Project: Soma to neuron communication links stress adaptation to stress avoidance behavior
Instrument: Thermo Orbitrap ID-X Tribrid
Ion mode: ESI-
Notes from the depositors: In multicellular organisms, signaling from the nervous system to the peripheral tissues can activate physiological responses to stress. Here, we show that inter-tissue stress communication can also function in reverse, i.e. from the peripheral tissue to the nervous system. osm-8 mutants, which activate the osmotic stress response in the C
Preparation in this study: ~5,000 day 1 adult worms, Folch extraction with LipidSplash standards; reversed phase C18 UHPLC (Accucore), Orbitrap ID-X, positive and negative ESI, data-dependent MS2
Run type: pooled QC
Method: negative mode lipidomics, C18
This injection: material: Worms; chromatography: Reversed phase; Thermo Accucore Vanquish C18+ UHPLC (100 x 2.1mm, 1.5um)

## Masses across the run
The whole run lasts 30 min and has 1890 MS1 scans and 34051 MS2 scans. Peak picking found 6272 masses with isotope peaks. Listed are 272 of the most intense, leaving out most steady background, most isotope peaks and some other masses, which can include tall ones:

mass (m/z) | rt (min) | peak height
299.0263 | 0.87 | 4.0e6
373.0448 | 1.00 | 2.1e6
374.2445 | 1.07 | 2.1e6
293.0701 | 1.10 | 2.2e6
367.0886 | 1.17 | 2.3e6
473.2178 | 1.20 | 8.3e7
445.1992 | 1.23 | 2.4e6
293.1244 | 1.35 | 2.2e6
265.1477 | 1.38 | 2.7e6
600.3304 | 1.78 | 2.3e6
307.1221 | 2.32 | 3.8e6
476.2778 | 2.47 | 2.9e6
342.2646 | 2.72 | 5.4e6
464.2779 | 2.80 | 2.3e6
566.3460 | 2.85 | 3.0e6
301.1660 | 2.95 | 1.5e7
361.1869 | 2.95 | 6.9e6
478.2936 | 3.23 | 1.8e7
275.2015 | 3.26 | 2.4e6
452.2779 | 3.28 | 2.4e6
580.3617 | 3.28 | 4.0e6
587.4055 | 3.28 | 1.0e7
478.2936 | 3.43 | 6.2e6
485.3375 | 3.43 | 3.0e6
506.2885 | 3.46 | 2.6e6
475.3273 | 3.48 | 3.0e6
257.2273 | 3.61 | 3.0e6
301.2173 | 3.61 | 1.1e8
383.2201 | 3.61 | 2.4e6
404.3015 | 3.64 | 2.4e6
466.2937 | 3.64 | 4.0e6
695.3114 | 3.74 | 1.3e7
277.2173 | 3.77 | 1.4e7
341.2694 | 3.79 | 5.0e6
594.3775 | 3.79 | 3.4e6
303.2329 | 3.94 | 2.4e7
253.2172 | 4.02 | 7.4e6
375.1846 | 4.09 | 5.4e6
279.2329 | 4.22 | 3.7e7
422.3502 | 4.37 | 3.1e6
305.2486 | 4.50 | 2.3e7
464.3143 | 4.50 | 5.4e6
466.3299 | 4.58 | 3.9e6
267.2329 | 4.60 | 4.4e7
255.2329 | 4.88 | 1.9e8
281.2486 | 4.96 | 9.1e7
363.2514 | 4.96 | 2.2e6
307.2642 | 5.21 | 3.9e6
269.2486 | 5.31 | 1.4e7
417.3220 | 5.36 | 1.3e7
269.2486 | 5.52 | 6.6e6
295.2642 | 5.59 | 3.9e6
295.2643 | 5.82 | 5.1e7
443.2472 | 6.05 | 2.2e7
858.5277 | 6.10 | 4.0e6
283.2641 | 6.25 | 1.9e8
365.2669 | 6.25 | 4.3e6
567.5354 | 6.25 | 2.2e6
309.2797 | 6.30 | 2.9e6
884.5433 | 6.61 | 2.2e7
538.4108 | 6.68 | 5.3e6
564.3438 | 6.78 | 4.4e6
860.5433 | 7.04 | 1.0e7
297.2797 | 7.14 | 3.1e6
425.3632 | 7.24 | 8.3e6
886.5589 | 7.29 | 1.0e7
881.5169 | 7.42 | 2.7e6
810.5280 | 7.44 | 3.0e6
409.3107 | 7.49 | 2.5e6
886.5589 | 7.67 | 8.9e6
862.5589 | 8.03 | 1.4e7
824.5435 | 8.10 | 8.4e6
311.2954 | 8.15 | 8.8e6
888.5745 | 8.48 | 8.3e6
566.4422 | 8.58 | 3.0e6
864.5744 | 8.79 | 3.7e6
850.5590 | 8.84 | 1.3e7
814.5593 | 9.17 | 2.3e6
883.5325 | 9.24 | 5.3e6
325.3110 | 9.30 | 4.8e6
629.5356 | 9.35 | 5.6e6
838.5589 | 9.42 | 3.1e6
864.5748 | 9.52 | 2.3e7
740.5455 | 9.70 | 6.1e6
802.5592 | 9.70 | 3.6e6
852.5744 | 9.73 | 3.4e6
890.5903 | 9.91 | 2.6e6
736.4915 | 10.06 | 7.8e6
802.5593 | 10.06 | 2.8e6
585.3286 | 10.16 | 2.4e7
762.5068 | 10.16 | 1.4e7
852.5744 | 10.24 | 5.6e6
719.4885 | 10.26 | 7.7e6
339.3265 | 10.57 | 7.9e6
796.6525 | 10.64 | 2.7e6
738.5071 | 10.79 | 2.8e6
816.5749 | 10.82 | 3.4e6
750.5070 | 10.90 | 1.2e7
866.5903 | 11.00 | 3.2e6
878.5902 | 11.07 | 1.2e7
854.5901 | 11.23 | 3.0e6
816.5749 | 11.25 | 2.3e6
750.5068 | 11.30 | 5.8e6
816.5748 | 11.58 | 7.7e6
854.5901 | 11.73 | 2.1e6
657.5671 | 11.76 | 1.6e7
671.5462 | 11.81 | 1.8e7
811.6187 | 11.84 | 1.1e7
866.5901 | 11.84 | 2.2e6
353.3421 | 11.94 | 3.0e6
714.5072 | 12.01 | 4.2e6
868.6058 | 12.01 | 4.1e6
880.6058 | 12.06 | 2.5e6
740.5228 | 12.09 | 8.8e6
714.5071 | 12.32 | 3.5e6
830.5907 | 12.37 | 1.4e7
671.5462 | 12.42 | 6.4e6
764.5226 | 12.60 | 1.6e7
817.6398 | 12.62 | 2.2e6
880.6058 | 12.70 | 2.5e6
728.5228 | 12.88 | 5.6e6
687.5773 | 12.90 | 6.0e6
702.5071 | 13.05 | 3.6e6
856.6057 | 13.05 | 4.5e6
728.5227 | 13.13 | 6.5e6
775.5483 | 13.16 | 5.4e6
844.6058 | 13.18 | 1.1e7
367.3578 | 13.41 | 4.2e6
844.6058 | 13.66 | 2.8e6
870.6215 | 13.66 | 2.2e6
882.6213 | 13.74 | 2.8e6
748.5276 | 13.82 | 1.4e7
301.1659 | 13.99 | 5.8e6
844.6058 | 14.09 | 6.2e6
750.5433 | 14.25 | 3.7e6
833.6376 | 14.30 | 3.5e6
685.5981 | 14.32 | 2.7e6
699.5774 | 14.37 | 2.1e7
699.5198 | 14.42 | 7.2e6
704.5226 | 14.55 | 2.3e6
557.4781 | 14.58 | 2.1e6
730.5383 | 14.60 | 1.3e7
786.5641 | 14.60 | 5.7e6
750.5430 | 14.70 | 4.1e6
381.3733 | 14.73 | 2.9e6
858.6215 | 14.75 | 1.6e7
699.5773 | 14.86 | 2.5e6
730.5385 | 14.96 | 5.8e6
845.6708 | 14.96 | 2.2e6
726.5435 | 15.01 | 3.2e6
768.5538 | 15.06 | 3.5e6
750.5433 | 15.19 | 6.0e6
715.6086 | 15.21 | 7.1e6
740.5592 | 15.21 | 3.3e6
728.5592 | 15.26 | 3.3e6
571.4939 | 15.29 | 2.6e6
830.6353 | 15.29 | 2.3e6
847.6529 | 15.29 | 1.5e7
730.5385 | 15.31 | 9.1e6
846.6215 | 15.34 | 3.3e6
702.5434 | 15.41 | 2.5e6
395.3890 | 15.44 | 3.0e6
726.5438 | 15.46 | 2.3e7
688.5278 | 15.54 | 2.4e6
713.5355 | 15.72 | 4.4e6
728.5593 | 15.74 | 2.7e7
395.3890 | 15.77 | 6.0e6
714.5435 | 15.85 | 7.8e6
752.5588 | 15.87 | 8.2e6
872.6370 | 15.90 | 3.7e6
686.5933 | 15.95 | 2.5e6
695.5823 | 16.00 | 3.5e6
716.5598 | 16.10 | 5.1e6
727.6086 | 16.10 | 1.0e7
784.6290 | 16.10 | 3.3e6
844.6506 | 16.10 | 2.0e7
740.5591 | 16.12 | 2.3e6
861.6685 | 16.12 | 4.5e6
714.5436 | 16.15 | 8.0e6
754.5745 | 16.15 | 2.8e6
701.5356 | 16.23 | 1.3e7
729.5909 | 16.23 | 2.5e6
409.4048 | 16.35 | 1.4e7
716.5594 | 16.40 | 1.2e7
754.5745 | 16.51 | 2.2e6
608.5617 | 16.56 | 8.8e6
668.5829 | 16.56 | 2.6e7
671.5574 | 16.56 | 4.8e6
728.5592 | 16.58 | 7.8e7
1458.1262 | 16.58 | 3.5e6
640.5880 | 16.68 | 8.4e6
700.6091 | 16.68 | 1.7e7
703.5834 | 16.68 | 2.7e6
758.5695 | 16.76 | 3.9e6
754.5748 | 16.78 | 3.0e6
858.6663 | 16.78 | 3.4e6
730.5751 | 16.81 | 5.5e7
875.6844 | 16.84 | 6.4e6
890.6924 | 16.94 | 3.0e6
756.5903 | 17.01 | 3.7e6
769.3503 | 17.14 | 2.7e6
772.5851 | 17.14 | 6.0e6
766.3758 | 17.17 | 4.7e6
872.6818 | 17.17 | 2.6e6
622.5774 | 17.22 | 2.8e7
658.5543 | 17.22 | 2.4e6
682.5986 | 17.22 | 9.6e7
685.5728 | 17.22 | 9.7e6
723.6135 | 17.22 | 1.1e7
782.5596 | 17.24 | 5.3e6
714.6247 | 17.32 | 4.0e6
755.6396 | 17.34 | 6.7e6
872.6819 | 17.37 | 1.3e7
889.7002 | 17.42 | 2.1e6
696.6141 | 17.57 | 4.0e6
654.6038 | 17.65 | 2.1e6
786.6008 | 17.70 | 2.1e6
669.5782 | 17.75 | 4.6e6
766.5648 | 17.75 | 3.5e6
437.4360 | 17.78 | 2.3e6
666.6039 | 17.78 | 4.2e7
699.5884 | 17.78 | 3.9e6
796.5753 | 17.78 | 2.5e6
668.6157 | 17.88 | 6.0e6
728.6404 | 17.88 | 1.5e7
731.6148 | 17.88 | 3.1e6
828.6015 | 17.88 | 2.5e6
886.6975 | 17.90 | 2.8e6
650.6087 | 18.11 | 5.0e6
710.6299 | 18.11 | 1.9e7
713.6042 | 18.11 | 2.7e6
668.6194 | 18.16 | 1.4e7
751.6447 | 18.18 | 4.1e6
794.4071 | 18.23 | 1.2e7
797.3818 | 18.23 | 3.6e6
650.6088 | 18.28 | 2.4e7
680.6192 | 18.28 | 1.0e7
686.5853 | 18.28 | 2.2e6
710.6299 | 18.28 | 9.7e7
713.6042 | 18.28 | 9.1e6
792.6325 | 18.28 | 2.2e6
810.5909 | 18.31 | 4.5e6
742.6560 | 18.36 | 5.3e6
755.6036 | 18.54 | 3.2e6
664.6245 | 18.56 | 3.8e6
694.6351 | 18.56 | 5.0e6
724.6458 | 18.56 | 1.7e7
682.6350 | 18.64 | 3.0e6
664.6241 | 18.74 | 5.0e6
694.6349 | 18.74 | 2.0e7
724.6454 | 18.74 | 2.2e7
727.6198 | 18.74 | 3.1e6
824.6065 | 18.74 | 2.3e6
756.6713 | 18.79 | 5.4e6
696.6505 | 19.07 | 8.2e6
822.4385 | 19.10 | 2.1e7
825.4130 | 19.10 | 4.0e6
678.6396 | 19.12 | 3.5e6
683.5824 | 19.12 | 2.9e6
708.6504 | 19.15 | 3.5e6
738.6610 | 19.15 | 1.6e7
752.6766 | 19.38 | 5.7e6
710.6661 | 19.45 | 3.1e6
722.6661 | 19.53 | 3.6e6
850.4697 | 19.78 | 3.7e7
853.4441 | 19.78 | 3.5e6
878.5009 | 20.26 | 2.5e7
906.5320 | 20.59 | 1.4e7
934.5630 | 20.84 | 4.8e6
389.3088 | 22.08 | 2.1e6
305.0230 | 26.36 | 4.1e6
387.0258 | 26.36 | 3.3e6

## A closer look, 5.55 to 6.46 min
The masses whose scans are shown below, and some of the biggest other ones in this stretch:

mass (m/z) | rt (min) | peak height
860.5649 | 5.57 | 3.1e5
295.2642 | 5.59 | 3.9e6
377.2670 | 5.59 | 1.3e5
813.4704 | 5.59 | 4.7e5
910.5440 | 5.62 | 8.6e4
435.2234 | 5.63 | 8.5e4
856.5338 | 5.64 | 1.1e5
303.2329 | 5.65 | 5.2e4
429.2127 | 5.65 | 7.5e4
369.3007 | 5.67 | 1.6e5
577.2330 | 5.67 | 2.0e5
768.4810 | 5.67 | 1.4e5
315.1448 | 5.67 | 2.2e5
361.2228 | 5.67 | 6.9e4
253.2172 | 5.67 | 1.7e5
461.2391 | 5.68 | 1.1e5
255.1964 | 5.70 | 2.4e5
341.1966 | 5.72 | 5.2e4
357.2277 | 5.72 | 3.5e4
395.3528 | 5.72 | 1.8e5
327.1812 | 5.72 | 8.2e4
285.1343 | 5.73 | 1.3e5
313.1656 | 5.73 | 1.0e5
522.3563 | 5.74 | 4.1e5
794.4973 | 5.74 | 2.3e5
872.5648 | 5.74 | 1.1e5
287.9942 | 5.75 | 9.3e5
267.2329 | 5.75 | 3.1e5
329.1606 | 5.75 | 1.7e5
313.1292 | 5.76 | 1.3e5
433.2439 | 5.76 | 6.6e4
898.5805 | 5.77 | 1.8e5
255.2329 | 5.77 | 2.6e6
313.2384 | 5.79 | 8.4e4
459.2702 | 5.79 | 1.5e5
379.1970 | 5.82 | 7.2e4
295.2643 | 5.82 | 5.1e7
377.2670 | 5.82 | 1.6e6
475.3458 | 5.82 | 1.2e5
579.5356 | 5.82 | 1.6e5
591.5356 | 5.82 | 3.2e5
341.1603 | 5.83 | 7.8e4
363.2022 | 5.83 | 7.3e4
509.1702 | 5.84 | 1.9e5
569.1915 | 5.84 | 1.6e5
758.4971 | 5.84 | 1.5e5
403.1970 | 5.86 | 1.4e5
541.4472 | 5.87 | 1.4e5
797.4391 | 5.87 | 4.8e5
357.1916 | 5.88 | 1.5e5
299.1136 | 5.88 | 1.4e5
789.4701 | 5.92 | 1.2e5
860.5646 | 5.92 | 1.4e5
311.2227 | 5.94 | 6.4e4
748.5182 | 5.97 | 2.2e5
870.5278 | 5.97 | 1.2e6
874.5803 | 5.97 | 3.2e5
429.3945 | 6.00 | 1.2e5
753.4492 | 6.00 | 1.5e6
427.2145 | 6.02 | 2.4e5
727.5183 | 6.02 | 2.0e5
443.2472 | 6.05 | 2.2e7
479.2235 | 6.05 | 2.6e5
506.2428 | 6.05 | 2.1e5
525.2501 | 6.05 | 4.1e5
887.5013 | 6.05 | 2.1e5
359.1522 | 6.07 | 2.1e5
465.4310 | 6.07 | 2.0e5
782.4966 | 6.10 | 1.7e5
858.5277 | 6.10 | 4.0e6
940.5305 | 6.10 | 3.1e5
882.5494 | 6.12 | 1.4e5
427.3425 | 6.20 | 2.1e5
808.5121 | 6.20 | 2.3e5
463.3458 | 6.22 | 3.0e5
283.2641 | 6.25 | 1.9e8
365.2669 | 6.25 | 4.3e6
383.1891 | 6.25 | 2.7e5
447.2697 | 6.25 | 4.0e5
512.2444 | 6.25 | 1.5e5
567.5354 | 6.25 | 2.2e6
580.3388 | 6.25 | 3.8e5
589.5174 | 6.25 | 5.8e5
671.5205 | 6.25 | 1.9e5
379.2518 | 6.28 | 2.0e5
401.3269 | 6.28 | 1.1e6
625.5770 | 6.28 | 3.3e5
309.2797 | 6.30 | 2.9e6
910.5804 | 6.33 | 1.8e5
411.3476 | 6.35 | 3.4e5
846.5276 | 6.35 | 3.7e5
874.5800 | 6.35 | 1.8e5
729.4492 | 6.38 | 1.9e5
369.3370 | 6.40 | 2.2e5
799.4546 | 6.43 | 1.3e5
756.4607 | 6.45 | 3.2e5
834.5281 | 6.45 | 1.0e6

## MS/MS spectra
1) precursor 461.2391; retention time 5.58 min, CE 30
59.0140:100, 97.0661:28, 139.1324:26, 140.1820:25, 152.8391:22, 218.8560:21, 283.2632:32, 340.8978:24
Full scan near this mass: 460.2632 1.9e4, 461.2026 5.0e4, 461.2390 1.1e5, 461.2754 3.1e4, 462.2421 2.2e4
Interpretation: Tentative composition C22H37O10-. Confidence 0.66.
Peak formulas, by exact mass: 283.2632 C18H35O2- | 97.0661 C6H9O- | 59.0140 C2H3O2-

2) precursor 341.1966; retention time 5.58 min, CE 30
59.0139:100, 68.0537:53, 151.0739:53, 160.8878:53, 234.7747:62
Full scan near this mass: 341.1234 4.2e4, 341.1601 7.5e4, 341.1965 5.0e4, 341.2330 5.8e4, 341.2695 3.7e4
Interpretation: The ion is C18H29O6-. A better scan would help confirm this. Some main peaks are unassigned, so the spectrum may be mixed. The spectrum may be mixed.

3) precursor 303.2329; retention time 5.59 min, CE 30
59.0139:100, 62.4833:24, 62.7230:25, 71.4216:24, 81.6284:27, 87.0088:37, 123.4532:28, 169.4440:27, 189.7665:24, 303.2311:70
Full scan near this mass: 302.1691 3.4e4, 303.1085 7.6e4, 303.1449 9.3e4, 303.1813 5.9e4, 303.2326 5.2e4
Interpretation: Tentative composition C20H31O2-. A better scan would help confirm this. Some main peaks are unassigned, so the spectrum may be mixed. The spectrum may be mixed.

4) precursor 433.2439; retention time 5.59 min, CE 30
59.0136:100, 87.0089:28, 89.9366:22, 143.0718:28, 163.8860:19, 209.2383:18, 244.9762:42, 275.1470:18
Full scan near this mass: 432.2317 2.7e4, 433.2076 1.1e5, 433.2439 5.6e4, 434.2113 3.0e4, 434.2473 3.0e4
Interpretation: No confident match or formula. The spectrum may be mixed.

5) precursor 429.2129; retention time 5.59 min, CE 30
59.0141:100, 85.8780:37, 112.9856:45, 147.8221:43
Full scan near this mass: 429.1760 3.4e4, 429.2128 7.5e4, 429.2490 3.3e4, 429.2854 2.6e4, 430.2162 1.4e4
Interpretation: Tentative composition C21H33O9-. A better scan would help confirm this. Some main peaks are unassigned, so the spectrum may be mixed. The spectrum may be mixed.

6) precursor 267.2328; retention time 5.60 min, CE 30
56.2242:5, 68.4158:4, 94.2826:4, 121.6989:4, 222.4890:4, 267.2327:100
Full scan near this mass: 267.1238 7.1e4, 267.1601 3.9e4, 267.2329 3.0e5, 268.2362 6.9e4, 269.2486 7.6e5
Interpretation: The ion is C17H31O2-. A better scan would help confirm this.

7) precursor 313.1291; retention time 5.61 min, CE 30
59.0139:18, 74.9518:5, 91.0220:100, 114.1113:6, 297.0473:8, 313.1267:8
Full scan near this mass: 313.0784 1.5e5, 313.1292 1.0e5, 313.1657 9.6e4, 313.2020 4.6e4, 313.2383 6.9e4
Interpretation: Tentative composition C15H21O7-. Another ion of the same compound would help confirm this. Some main peaks are unassigned, so the spectrum may be mixed. The spectrum may be mixed.

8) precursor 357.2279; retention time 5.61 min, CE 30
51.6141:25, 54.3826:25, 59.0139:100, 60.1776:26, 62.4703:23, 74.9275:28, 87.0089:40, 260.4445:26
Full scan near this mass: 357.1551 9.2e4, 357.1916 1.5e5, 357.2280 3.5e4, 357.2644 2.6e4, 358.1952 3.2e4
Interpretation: Tentative composition C19H33O6-. Some main peaks are unassigned, so the spectrum may be mixed. The spectrum may be mixed.

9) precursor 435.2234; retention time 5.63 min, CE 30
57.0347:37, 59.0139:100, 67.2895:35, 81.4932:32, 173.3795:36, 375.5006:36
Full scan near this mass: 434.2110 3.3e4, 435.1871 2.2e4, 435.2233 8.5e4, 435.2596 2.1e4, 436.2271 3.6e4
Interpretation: Tentative composition C20H35O10-. A better scan would help confirm this.

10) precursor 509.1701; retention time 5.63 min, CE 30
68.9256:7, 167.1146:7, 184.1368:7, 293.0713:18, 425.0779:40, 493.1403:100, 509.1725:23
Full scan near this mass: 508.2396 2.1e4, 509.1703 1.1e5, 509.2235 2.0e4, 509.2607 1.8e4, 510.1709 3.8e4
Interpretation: Ranked ion formulas (unconfirmed): C22H29N4O8S- 0.08.

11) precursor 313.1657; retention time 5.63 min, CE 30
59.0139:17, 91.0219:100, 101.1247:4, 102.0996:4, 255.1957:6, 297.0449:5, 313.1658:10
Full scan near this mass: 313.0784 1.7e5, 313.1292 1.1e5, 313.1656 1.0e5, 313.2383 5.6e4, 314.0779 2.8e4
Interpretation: Tentative composition C16H25O6-. A better scan would help confirm this. Some main peaks are unassigned, so the spectrum may be mixed. The spectrum may be mixed.

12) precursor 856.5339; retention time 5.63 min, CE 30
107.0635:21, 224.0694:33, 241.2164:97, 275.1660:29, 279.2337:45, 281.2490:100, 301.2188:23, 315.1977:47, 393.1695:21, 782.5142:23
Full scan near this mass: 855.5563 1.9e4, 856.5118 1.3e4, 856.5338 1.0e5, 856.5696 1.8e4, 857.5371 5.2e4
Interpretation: Tentative composition C45H79NO12P-. Confidence 0.61.
Peak formulas, by exact mass: 393.1695 C24H25O5- | 281.2490 C18H33O2- | 279.2337 C18H31O2- | 275.1660 C17H23O3- | 241.2164 C15H29O2- | 224.0694 C7H15NO5P-

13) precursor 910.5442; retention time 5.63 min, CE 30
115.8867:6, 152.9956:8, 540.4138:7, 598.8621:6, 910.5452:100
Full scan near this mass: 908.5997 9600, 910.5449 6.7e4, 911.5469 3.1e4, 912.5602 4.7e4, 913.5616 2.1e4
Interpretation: Tentative composition C48H81NO13P-.

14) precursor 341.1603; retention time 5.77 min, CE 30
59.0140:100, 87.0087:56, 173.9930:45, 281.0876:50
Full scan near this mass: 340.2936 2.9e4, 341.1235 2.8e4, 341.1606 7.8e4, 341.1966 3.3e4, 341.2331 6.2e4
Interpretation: Tentative composition C17H25O7-. Confidence 0.85. The spectrum may be mixed.
Peak formulas, by exact mass: 87.0087 C3H3O3- | 59.0140 C2H3O2-

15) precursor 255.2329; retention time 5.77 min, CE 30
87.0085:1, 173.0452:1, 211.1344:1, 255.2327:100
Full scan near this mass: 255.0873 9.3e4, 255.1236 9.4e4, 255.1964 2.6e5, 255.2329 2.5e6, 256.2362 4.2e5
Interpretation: Tentative composition C16H31O2-. A better scan would help confirm this.

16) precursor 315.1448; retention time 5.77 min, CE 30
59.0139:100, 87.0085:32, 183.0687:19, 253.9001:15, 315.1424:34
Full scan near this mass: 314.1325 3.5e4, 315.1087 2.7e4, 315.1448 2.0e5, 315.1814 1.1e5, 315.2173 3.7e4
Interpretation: Tentative composition C15H23O7-. A better scan would help confirm this. Confidence 0.90.
Peak formulas, by exact mass: 315.1424 C15H23O7- precursor | 87.0085 C3H3O3- | 59.0139 C2H3O2-

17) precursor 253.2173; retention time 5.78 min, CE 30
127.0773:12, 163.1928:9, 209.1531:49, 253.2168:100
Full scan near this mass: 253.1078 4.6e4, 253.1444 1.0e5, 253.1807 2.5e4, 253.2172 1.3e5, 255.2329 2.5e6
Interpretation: The ion is C16H29O2-. A better scan would help confirm this. The spectrum may be mixed.

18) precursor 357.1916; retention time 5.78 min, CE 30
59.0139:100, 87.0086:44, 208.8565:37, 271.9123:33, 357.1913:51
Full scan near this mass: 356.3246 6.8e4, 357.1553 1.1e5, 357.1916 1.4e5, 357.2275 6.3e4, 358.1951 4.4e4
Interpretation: Tentative composition C18H29O7-. Confidence 0.85. The spectrum may be mixed.
Peak formulas, by exact mass: 357.1913 C18H29O7- precursor | 87.0086 C3H3O3- | 59.0139 C2H3O2-

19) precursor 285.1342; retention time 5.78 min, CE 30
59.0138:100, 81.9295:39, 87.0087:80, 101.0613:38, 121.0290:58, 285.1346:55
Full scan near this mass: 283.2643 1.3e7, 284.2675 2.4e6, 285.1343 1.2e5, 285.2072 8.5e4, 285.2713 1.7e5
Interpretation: Tentative composition C14H21O6-. Confidence 0.90. The spectrum may be mixed.
Peak formulas, by exact mass: 285.1346 C14H21O6- precursor | 121.0290 C7H5O2- | 101.0613 C5H9O2- | 87.0087 C3H3O3- | 59.0138 C2H3O2-

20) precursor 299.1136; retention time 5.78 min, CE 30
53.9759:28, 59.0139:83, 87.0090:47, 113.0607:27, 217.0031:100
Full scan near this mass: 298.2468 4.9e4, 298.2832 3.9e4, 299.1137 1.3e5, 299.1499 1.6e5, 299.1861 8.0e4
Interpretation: Tentative composition C14H19O7-. A better scan would help confirm this. Confidence 0.74. The spectrum may be mixed.
Peak formulas, by exact mass: 113.0607 C6H9O2- | 87.0090 C3H3O3- | 59.0139 C2H3O2-

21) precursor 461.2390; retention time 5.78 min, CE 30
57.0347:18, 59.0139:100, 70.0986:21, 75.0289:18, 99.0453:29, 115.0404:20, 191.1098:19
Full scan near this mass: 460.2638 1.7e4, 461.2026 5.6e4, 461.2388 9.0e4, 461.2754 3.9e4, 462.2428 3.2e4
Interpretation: Tentative composition C22H37O10-. Confidence 0.63. The spectrum may be mixed.
Peak formulas, by exact mass: 115.0404 C5H7O3- | 99.0453 C5H7O2- | 59.0139 C2H3O2- | 57.0347 C3H5O-

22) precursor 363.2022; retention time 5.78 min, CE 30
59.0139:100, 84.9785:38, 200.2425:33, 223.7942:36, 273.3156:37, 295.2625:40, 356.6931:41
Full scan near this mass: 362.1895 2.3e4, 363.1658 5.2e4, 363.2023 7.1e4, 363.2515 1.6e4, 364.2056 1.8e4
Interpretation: Tentative composition C17H31O8-. A better scan would help confirm this. Some main peaks are unassigned, so the spectrum may be mixed. The spectrum may be mixed.

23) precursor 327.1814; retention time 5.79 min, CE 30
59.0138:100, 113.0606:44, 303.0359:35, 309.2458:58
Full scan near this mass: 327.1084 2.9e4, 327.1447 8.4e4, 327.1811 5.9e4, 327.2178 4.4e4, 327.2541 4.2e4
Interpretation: Tentative composition C17H27O6-. Confidence 0.74. The spectrum may be mixed.
Peak formulas, by exact mass: 113.0606 C6H9O2- | 59.0138 C2H3O2-

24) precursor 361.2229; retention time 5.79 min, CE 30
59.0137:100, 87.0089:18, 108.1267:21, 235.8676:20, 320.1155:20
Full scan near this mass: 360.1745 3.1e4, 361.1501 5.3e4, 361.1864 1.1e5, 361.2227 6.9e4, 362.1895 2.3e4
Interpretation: Tentative composition C18H33O7-. Confidence 0.90. The spectrum may be mixed.
Peak formulas, by exact mass: 87.0089 C3H3O3- | 59.0137 C2H3O2-

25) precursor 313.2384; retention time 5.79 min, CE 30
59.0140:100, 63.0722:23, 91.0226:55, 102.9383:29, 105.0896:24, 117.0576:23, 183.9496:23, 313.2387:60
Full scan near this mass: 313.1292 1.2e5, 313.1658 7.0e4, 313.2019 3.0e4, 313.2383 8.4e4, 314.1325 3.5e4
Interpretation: The ion is C18H33O4-. A better scan would help confirm this. The spectrum may be mixed.

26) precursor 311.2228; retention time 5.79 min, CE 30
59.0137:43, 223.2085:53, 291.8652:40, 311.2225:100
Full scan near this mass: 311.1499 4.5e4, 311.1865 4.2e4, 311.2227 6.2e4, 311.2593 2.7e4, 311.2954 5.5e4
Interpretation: Tentative composition C18H31O4-. A better scan would help confirm this. The spectrum may be mixed.

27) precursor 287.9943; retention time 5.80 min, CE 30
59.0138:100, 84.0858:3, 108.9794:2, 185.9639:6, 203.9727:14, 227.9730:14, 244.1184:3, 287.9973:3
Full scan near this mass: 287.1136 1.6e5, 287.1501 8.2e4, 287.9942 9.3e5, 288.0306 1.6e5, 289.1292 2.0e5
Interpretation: Mass differences fit C2H4O2 to 227.9730. Ranked ion formulas (unconfirmed): C8H8N3O5P2- 0.50.

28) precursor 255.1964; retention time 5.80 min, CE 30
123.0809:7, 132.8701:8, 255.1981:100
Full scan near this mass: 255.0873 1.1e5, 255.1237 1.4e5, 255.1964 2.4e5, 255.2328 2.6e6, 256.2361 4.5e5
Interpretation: Tentative composition C15H27O3-. A better scan would help confirm this. The spectrum may be mixed.

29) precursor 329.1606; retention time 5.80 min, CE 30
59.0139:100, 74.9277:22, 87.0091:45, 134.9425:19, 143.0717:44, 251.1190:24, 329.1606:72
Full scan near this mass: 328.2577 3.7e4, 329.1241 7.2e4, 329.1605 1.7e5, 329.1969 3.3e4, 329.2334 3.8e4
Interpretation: Tentative composition C16H25O7-. A better scan would help confirm this. Confidence 0.71.
Peak formulas, by exact mass: 329.1606 C16H25O7- precursor | 143.0717 C7H11O3- | 87.0091 C3H3O3- | 59.0139 C2H3O2-

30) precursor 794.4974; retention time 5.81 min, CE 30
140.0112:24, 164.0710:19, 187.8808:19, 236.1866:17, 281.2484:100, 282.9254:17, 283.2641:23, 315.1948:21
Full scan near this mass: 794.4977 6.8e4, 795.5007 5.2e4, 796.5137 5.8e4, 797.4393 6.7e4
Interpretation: Tentative composition C43H73NO10P-. Confidence 0.72. Likely class: Glycerophospholipids.
Candidates for C43H74NO10P [M-H]-, with the chance of each: CCCCCCCCC=CCCCCCCCC(=O)OCC(COP(=O)(O)OCCN)OC(=O)CCCC=CCC1C=CC(=O)C1C=CC(O)CCCCC, p=0.06 | CCCCCCC=CCCCCCCCCCC(=O)OC(COC(=O)CCCC=CCC1C=CC(=O)C1C=CC(O)CCCCC)COP(=O)(O)OCCN, p=0.05 | something else, p=0.89
Peak formulas, by exact mass: 315.1948 C13H32O6P- | 283.2641 C18H35O2- | 281.2484 C18H33O2- | 236.1866 C11H26NO4- | 164.0710 C9H10NO2- | 140.0112 C2H7NO4P-

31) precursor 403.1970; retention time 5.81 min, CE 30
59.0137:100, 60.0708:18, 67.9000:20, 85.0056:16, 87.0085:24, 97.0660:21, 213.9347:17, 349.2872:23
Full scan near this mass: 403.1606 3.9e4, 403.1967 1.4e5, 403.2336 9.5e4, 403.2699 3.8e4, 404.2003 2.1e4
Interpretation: The ion is C19H31O9-. A better scan would help confirm this. Confidence 0.94. The spectrum may be mixed.
Peak formulas, by exact mass: 97.0660 C6H9O- | 87.0085 C3H3O3- | 59.0137 C2H3O2-

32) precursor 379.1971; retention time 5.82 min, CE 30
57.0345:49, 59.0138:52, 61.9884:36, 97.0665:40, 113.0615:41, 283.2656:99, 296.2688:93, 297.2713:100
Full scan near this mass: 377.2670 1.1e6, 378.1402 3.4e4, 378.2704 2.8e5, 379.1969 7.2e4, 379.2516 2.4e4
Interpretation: Tentative composition C17H31O9-. Another ion of the same compound would help confirm this. Some main peaks are unassigned, so the spectrum may be mixed.

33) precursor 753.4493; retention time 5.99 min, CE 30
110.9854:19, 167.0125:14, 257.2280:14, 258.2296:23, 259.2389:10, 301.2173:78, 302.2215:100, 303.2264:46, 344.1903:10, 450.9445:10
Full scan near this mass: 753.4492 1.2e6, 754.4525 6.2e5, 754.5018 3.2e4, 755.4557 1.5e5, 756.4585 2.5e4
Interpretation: Tentative composition C44H66O8P-.

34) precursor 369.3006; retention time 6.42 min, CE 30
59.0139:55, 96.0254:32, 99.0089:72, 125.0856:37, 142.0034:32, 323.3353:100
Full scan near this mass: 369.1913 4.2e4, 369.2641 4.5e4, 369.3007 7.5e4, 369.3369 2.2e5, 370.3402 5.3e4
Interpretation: Tentative composition C22H41O4-. A better scan would help confirm this. The spectrum may be mixed.

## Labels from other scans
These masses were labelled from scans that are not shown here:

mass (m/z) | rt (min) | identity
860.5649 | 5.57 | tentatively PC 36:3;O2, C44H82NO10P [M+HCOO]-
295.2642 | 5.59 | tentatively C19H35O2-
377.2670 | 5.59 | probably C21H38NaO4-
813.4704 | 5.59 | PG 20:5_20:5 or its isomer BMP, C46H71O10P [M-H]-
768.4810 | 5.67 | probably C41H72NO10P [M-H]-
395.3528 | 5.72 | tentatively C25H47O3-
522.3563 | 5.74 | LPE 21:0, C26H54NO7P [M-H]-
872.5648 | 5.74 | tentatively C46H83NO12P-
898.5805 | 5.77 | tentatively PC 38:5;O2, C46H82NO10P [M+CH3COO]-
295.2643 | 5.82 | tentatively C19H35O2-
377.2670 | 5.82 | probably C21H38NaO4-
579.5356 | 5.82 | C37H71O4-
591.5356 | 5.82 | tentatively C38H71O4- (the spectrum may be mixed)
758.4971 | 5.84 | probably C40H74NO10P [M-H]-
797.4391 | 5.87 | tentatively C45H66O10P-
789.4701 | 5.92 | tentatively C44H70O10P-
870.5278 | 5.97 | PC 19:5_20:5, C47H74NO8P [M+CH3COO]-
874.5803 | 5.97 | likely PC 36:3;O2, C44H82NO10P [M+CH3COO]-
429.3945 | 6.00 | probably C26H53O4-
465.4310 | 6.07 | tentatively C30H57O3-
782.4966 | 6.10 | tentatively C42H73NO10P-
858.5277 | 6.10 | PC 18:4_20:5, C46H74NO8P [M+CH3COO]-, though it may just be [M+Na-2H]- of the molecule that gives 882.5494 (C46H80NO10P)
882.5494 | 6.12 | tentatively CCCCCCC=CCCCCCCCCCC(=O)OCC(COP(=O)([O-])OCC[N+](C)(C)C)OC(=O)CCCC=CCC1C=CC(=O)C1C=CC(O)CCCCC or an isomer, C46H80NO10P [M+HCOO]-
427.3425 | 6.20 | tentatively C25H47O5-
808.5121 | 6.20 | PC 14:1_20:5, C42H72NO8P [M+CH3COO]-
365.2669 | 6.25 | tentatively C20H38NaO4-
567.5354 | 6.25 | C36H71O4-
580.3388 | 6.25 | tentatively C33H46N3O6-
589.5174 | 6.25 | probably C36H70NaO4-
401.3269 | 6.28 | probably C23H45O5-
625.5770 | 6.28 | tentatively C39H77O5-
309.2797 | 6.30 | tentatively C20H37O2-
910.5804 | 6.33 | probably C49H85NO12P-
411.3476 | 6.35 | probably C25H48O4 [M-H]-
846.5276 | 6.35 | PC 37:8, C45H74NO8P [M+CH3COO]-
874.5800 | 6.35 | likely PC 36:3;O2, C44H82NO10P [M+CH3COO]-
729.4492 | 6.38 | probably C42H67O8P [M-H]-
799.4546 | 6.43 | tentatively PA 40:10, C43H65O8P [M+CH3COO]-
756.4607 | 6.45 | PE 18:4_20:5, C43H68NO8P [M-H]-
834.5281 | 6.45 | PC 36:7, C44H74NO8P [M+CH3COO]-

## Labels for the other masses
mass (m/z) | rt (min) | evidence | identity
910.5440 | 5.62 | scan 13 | tentatively C48H81NO13P-
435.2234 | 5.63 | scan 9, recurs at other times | tentatively C20H35O10- (perhaps background, or a peak's tail)
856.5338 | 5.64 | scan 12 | tentatively C45H79NO12P-
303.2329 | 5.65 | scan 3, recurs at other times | tentatively C20H31O2- (the spectrum may be mixed) (perhaps background, or a peak's tail)
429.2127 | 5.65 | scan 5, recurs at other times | tentatively C21H33O9- (the spectrum may be mixed) (perhaps background, or a peak's tail)
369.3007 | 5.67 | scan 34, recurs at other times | tentatively C22H41O4- (the spectrum may be mixed) (perhaps background, or a peak's tail)
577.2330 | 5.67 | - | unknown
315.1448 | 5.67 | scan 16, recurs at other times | tentatively C15H23O7- (perhaps background, or a peak's tail)
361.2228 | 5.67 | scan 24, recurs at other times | tentatively C18H33O7- (the spectrum may be mixed) (perhaps background, or a peak's tail)
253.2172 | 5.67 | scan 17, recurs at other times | probably C16H29O2- (the spectrum may be mixed) (perhaps background, or a peak's tail)
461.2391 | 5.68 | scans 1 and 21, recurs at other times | tentatively C22H37O10- (perhaps background, or a peak's tail)
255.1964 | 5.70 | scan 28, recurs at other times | tentatively C15H27O3- (the spectrum may be mixed) (perhaps background, or a peak's tail)
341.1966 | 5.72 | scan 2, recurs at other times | probably C18H29O6- (the spectrum may be mixed) (perhaps background, or a peak's tail)
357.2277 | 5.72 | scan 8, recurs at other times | tentatively C19H33O6- (the spectrum may be mixed) (perhaps background, or a peak's tail)
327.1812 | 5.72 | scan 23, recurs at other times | tentatively C17H27O6- (the spectrum may be mixed) (perhaps background, or a peak's tail)
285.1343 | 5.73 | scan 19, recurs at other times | tentatively C14H21O6- (the spectrum may be mixed) (perhaps background, or a peak's tail)
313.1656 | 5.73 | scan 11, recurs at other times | tentatively C16H25O6- (the spectrum may be mixed) (perhaps background, or a peak's tail)
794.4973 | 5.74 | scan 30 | tentatively C43H73NO10P-
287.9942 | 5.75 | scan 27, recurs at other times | unknown (perhaps background, or a peak's tail)
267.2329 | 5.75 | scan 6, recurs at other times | probably C17H31O2- (perhaps background, or a peak's tail)
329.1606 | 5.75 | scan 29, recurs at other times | tentatively C16H25O7- (perhaps background, or a peak's tail)
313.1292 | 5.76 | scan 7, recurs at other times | tentatively C15H21O7- (the spectrum may be mixed) (perhaps background, or a peak's tail)
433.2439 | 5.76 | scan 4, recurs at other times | unknown (perhaps background, or a peak's tail)
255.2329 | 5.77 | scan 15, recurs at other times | tentatively C16H31O2- (perhaps background, or a peak's tail)
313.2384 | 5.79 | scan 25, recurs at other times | probably C18H33O4- (the spectrum may be mixed) (perhaps background, or a peak's tail)
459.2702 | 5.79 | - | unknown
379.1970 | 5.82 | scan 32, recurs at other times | tentatively C17H31O9- (the spectrum may be mixed) (perhaps background, or a peak's tail)
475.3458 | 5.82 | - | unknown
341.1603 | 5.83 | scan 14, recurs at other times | tentatively C17H25O7- (the spectrum may be mixed) (perhaps background, or a peak's tail)
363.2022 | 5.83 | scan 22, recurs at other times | tentatively C17H31O8- (the spectrum may be mixed) (perhaps background, or a peak's tail)
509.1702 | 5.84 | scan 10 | unknown
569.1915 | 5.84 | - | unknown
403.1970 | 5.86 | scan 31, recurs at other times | probably C19H31O9- (the spectrum may be mixed) (perhaps background, or a peak's tail)
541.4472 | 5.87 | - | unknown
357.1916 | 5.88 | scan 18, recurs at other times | tentatively C18H29O7- (the spectrum may be mixed) (perhaps background, or a peak's tail)
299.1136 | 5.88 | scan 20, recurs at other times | tentatively C14H19O7- (the spectrum may be mixed) (perhaps background, or a peak's tail)
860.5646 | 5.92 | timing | probably [M+HCOO]- of the molecule that gives 874.5803 (likely PC 36:3;O2)
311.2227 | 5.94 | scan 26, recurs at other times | tentatively C18H31O4- (the spectrum may be mixed) (perhaps background, or a peak's tail)
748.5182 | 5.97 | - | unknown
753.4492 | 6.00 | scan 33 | tentatively C44H66O8P-
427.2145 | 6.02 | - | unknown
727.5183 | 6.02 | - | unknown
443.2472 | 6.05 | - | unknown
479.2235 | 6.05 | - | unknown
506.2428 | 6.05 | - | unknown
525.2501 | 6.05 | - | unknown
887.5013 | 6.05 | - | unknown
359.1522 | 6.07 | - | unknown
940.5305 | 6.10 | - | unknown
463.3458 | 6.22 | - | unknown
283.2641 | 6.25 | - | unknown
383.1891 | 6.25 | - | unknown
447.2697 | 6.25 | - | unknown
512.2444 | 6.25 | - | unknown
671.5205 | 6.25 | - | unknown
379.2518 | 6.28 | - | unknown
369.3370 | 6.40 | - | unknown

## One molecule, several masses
- At 5.97 min, 2 masses probably come from one molecule, likely PC 36:3;O2 (C44H82NO10P): 874.5803 [M+CH3COO]- and 860.5646 [M+HCOO]-.